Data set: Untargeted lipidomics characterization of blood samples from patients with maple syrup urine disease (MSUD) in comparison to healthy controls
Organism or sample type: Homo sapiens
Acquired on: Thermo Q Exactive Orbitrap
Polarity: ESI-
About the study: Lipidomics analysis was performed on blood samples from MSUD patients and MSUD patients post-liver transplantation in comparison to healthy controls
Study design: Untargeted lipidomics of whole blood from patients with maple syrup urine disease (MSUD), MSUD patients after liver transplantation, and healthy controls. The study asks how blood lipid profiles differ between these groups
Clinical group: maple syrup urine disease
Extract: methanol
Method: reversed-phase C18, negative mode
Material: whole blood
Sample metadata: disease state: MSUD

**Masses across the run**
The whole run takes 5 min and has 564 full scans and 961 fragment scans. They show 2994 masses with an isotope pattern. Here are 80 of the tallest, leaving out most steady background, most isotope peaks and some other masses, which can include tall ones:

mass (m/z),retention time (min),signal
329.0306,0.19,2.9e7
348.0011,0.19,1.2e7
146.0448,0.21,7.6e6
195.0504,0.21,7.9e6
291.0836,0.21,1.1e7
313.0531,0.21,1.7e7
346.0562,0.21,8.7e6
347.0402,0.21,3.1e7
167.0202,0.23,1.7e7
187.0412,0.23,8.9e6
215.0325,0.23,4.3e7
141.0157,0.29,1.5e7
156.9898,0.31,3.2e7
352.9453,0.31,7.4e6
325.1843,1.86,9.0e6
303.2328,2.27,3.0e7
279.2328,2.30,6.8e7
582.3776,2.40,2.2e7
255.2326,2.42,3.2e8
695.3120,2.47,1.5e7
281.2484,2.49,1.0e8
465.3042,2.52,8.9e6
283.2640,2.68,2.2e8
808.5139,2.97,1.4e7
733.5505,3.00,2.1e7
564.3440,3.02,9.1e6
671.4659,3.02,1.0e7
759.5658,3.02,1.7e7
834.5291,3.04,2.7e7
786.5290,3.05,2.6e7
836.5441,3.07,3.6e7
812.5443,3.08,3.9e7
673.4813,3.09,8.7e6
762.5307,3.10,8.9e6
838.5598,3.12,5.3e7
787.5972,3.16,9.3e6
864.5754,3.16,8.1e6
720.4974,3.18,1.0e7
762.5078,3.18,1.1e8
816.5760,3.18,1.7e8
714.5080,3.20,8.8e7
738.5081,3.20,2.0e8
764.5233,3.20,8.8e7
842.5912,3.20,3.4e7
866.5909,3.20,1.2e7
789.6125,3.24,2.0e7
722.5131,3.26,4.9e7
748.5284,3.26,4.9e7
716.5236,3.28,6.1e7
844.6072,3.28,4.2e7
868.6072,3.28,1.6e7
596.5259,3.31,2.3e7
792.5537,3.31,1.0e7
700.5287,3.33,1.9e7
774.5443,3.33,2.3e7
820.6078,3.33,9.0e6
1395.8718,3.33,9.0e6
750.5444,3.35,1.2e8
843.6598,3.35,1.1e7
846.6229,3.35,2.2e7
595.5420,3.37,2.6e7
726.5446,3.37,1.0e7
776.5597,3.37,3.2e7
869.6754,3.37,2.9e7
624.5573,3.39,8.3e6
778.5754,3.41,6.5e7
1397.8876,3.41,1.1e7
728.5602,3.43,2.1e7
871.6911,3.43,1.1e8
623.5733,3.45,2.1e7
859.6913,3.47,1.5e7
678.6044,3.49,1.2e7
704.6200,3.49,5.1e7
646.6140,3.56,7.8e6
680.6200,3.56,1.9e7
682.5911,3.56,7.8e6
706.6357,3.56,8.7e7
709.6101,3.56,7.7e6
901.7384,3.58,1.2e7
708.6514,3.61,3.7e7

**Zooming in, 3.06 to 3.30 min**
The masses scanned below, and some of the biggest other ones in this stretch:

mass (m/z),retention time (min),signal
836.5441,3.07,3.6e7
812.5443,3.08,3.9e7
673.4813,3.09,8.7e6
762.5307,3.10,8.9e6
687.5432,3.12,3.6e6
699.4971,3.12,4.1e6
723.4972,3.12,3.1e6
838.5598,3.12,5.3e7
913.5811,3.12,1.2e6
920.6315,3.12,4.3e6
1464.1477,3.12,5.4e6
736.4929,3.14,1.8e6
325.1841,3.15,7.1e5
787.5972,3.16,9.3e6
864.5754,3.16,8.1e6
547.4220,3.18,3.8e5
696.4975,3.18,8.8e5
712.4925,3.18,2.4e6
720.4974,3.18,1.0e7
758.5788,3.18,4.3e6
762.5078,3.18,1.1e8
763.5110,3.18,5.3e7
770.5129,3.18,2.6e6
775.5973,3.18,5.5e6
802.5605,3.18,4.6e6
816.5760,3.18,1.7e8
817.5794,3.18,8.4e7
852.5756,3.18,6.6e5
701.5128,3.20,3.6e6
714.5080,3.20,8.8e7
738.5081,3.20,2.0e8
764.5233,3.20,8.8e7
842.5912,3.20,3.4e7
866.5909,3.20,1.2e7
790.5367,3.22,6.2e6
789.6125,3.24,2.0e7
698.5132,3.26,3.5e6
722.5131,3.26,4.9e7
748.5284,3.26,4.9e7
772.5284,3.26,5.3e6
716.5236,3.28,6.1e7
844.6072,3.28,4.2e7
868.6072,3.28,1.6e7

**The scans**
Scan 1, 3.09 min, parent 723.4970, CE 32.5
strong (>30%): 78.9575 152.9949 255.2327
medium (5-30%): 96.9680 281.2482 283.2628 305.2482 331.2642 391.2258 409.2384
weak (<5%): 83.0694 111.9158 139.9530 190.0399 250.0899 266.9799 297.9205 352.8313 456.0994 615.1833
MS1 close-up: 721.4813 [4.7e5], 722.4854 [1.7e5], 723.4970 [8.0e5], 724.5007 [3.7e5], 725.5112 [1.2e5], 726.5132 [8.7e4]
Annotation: Level 3: PA 38:4 | C41H73O8P | [M-H]-.
Peaks:
  391.2258 = C19H36O6P-
  331.2642 = C22H35O2-
  305.2482 = C20H33O2-
  281.2482 = C18H33O2-
  255.2327 = C16H31O2-
  152.9949 = C3H6O5P-

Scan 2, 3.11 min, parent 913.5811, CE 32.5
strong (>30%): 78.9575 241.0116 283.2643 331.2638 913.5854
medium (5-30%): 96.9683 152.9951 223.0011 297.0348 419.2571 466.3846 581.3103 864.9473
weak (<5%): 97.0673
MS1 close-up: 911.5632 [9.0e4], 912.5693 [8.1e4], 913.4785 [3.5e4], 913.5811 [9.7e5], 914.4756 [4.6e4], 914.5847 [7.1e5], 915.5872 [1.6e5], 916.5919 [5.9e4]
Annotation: Fragments are those of a phosphatidylinositol. Mass fits PI 18:0_22:4, C49H87O13P, as [M-H]-. Chain lengths come from the fragments; sn-positions and double-bond positions are open.
Peaks:
  913.5854 = precursor
  581.3103 = C27H50O11P-
  419.2571 = C21H40O6P-
  331.2638 = C22H35O2-
  283.2643 = C18H35O2-
  241.0116 = C6H10O8P-
  223.0011 = C6H8O7P-
  152.9951 = C3H6O5P-

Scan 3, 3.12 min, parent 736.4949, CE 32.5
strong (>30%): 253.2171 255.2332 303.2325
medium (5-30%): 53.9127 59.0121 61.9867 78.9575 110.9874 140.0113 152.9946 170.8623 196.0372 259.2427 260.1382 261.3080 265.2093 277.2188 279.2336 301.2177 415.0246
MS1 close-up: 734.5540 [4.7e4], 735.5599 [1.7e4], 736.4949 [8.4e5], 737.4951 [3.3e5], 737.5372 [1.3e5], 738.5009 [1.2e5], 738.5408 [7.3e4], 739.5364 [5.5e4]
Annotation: [M-H]- of PE 16:1_20:4, C41H72NO8P (rule-based lipid annotation).
Peaks:
  303.2325 = C20H31O2-
  301.2177 = C20H29O2-
  279.2336 = C18H31O2-
  259.2427 = C19H31-
  255.2332 = C16H31O2-
  253.2171 = C16H29O2-
  196.0372 = C5H11NO5P-
  140.0113 = C2H7NO4P-

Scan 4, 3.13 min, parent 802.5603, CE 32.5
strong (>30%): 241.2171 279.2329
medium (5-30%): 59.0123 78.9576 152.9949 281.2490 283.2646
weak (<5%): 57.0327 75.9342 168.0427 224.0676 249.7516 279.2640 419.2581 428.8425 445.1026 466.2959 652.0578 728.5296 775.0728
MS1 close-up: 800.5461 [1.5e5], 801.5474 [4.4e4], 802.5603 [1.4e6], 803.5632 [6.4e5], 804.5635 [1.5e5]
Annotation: Ion formula C43H81NO10P-; adduct and structure open. Confidence 1.00.
Peaks:
  283.2646 = C18H35O2-
  281.2490 = C18H33O2-
  279.2329 = C18H31O2-
  241.2171 = C15H29O2-
  168.0427 = C4H11NO4P-
  152.9949 = C3H6O5P-

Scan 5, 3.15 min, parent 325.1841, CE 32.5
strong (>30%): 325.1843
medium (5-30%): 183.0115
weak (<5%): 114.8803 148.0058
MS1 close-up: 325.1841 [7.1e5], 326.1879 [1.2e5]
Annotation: Best ion formula, uncertain: C18H29O3S-. Confidence 0.51.
Peaks:
  325.1843 = precursor
  183.0115 = C8H7O3S- (loss of C10H22)

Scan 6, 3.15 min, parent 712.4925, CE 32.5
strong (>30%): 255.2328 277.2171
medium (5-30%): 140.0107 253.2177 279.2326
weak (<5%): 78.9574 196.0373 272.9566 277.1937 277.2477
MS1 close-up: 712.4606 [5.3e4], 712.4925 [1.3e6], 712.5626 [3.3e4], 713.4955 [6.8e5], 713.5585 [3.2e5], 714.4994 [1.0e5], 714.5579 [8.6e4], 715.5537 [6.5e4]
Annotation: Level 3: PE 16:0_18:3 | C39H72NO8P | [M-H]-.
Peaks:
  279.2326 = C18H31O2-
  277.2171 = C18H29O2-
  255.2328 = C16H31O2-
  253.2177 = C16H29O2-
  196.0373 = C5H11NO5P-
  140.0107 = C2H7NO4P-

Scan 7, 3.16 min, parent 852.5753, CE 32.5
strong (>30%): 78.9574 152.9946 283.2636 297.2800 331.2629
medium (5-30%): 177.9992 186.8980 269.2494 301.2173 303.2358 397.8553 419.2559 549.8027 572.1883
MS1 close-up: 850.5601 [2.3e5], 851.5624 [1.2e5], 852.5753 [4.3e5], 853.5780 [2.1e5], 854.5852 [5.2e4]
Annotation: Ion formula C47H83NO10P-; adduct and structure open.

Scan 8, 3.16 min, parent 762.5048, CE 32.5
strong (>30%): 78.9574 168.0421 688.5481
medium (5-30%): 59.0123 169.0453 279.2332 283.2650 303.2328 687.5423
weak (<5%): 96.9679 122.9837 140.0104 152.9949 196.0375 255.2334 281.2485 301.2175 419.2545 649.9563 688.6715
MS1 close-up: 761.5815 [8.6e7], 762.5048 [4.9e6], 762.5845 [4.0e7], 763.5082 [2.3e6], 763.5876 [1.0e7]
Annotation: Best ion formula, uncertain: C43H73NO8P-. Some main peaks are unassigned, so the spectrum may be mixed. The spectrum may be mixed.

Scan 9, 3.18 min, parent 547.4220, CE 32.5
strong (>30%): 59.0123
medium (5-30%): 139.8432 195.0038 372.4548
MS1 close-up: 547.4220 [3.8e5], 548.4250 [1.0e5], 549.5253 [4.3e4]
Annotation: Best ion formula, uncertain: C30H59O8-. Some main peaks are unassigned, so the spectrum may be mixed.

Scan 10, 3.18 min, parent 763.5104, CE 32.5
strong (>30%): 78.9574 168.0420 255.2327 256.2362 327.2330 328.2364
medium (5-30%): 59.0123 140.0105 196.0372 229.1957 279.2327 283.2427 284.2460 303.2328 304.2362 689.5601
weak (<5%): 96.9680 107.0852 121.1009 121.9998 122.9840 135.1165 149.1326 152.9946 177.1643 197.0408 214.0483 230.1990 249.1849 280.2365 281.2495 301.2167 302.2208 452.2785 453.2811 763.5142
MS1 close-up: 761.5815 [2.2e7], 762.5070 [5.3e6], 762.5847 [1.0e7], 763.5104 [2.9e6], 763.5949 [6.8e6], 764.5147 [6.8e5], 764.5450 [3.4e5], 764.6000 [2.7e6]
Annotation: Probably PE 38:6, C43H74NO8P, as [M-H]-. What was isolated is the M+1 isotope of that ion. Confidence 0.90. The spectrum may be mixed.

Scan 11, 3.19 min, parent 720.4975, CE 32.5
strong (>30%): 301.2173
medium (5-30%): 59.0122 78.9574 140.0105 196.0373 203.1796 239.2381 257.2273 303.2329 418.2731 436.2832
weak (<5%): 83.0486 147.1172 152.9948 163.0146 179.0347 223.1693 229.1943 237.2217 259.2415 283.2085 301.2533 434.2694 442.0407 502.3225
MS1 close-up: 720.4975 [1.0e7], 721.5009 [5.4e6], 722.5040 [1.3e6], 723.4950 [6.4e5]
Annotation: A weak lead: PE O-36:6, C41H72NO7P, [M-H]-. Confidence 0.51.
Peaks:
  436.2832 = C21H43NO6P-
  418.2731 = C21H41NO5P-
  303.2329 = C20H31O2-
  301.2173 = C20H29O2-
  257.2273 = C19H29-
  239.2381 = C16H31O-
  203.1796 = C15H23-
  196.0373 = C5H11NO5P-
  140.0105 = C6H4O4-•

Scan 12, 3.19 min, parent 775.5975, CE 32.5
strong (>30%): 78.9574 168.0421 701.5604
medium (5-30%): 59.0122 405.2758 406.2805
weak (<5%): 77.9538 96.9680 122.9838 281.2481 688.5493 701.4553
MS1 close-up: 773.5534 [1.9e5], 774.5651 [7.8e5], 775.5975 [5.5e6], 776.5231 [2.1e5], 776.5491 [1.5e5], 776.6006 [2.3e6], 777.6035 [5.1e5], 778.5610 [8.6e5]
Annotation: Ion formula C42H84N2O8P-; adduct and structure open. Confidence 1.00. Likely class: Sphingolipids.
Peaks:
  701.5604 = C39H78N2O6P- (loss of C3H6O2)
  405.2758 = C23H37N2O4-
  168.0421 = C4H11NO4P-

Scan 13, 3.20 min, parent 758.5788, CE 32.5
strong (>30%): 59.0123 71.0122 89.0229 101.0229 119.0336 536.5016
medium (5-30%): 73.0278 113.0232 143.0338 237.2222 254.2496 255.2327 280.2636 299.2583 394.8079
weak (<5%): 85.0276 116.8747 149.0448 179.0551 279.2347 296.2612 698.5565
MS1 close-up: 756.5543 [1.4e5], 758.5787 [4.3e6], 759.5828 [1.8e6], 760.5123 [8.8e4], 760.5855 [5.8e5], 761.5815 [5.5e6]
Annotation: Ion formula C42H80NO10-; adduct and structure open.

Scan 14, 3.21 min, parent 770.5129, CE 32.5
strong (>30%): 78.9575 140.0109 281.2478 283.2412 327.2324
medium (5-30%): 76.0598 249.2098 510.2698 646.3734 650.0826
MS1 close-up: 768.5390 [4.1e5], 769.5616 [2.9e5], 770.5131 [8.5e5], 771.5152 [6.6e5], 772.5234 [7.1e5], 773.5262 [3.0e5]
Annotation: C45H73NO7P-; most likely C45H74NO7P as [M-H]-. No structure assigned. This scan alone may not settle the call. Confidence 0.93.
Peaks:
  327.2324 = C22H31O2-
  281.2478 = C18H33O2-
  249.2098 = C16H27NO-•
  140.0109 = C2H7NO4P-

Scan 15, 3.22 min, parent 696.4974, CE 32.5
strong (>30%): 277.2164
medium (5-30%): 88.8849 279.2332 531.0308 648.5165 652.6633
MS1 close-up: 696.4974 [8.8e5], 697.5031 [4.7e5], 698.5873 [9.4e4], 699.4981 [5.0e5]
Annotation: C39H71NO7P-; most likely C39H72NO7P as [M-H]-. No structure assigned. Confidence 0.72. Likely class: Glycerophospholipids.
Peaks:
  279.2332 = C18H31O2-
  277.2164 = C18H29O2-

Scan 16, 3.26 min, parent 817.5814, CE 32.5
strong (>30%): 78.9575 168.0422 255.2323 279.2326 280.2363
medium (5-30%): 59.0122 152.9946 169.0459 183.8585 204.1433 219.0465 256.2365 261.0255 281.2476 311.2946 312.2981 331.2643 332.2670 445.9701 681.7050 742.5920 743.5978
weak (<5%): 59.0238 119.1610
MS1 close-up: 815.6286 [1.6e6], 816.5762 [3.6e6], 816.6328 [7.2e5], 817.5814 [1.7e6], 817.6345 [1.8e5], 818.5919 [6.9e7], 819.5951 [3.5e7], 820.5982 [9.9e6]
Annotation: Best ion formula, uncertain: C44H83NO10P-. What was isolated is the M+1 isotope of that ion.

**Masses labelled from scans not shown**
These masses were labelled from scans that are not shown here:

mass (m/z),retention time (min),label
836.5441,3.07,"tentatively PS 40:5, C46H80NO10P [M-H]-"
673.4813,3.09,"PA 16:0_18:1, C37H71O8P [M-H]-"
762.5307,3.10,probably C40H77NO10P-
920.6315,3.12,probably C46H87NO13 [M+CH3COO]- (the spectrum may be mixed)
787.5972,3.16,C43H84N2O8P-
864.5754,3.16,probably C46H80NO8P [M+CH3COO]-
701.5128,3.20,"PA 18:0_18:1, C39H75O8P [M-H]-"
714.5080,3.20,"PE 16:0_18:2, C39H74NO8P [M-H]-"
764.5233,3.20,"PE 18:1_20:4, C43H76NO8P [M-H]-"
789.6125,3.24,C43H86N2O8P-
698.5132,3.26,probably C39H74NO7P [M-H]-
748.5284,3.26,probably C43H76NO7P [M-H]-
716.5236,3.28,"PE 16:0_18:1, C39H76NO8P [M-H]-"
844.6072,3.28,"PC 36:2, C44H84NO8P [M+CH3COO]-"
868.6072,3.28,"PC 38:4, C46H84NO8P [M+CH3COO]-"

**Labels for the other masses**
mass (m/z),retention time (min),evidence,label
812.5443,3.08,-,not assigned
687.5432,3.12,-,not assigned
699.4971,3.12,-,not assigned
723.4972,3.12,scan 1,"PA 38:4, C41H73O8P [M-H]-"
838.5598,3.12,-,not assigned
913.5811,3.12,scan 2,"PI 18:0_22:4, C49H87O13P [M-H]-"
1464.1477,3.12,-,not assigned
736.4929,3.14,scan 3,"PE 16:1_20:4, C41H72NO8P [M-H]-"
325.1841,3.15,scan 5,tentatively C18H29O3S-
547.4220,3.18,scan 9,tentatively C30H59O8- (the spectrum may be mixed)
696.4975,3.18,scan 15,probably C39H72NO7P [M-H]-
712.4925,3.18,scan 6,"PE 16:0_18:3, C39H72NO8P [M-H]-"
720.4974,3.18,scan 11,"tentatively PE O-36:6, C41H72NO7P [M-H]-"
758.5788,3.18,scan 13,probably C42H80NO10-
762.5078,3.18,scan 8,tentatively C43H73NO8P- (the spectrum may be mixed)
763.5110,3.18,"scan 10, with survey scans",probably an isotope peak of 762.5078
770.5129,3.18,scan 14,probably C45H74NO7P [M-H]-
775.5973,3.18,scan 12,C42H84N2O8P-
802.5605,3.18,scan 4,C43H81NO10P-
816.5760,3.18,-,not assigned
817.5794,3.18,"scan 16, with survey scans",probably an isotope peak of 816.5760
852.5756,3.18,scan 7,probably C47H83NO10P-
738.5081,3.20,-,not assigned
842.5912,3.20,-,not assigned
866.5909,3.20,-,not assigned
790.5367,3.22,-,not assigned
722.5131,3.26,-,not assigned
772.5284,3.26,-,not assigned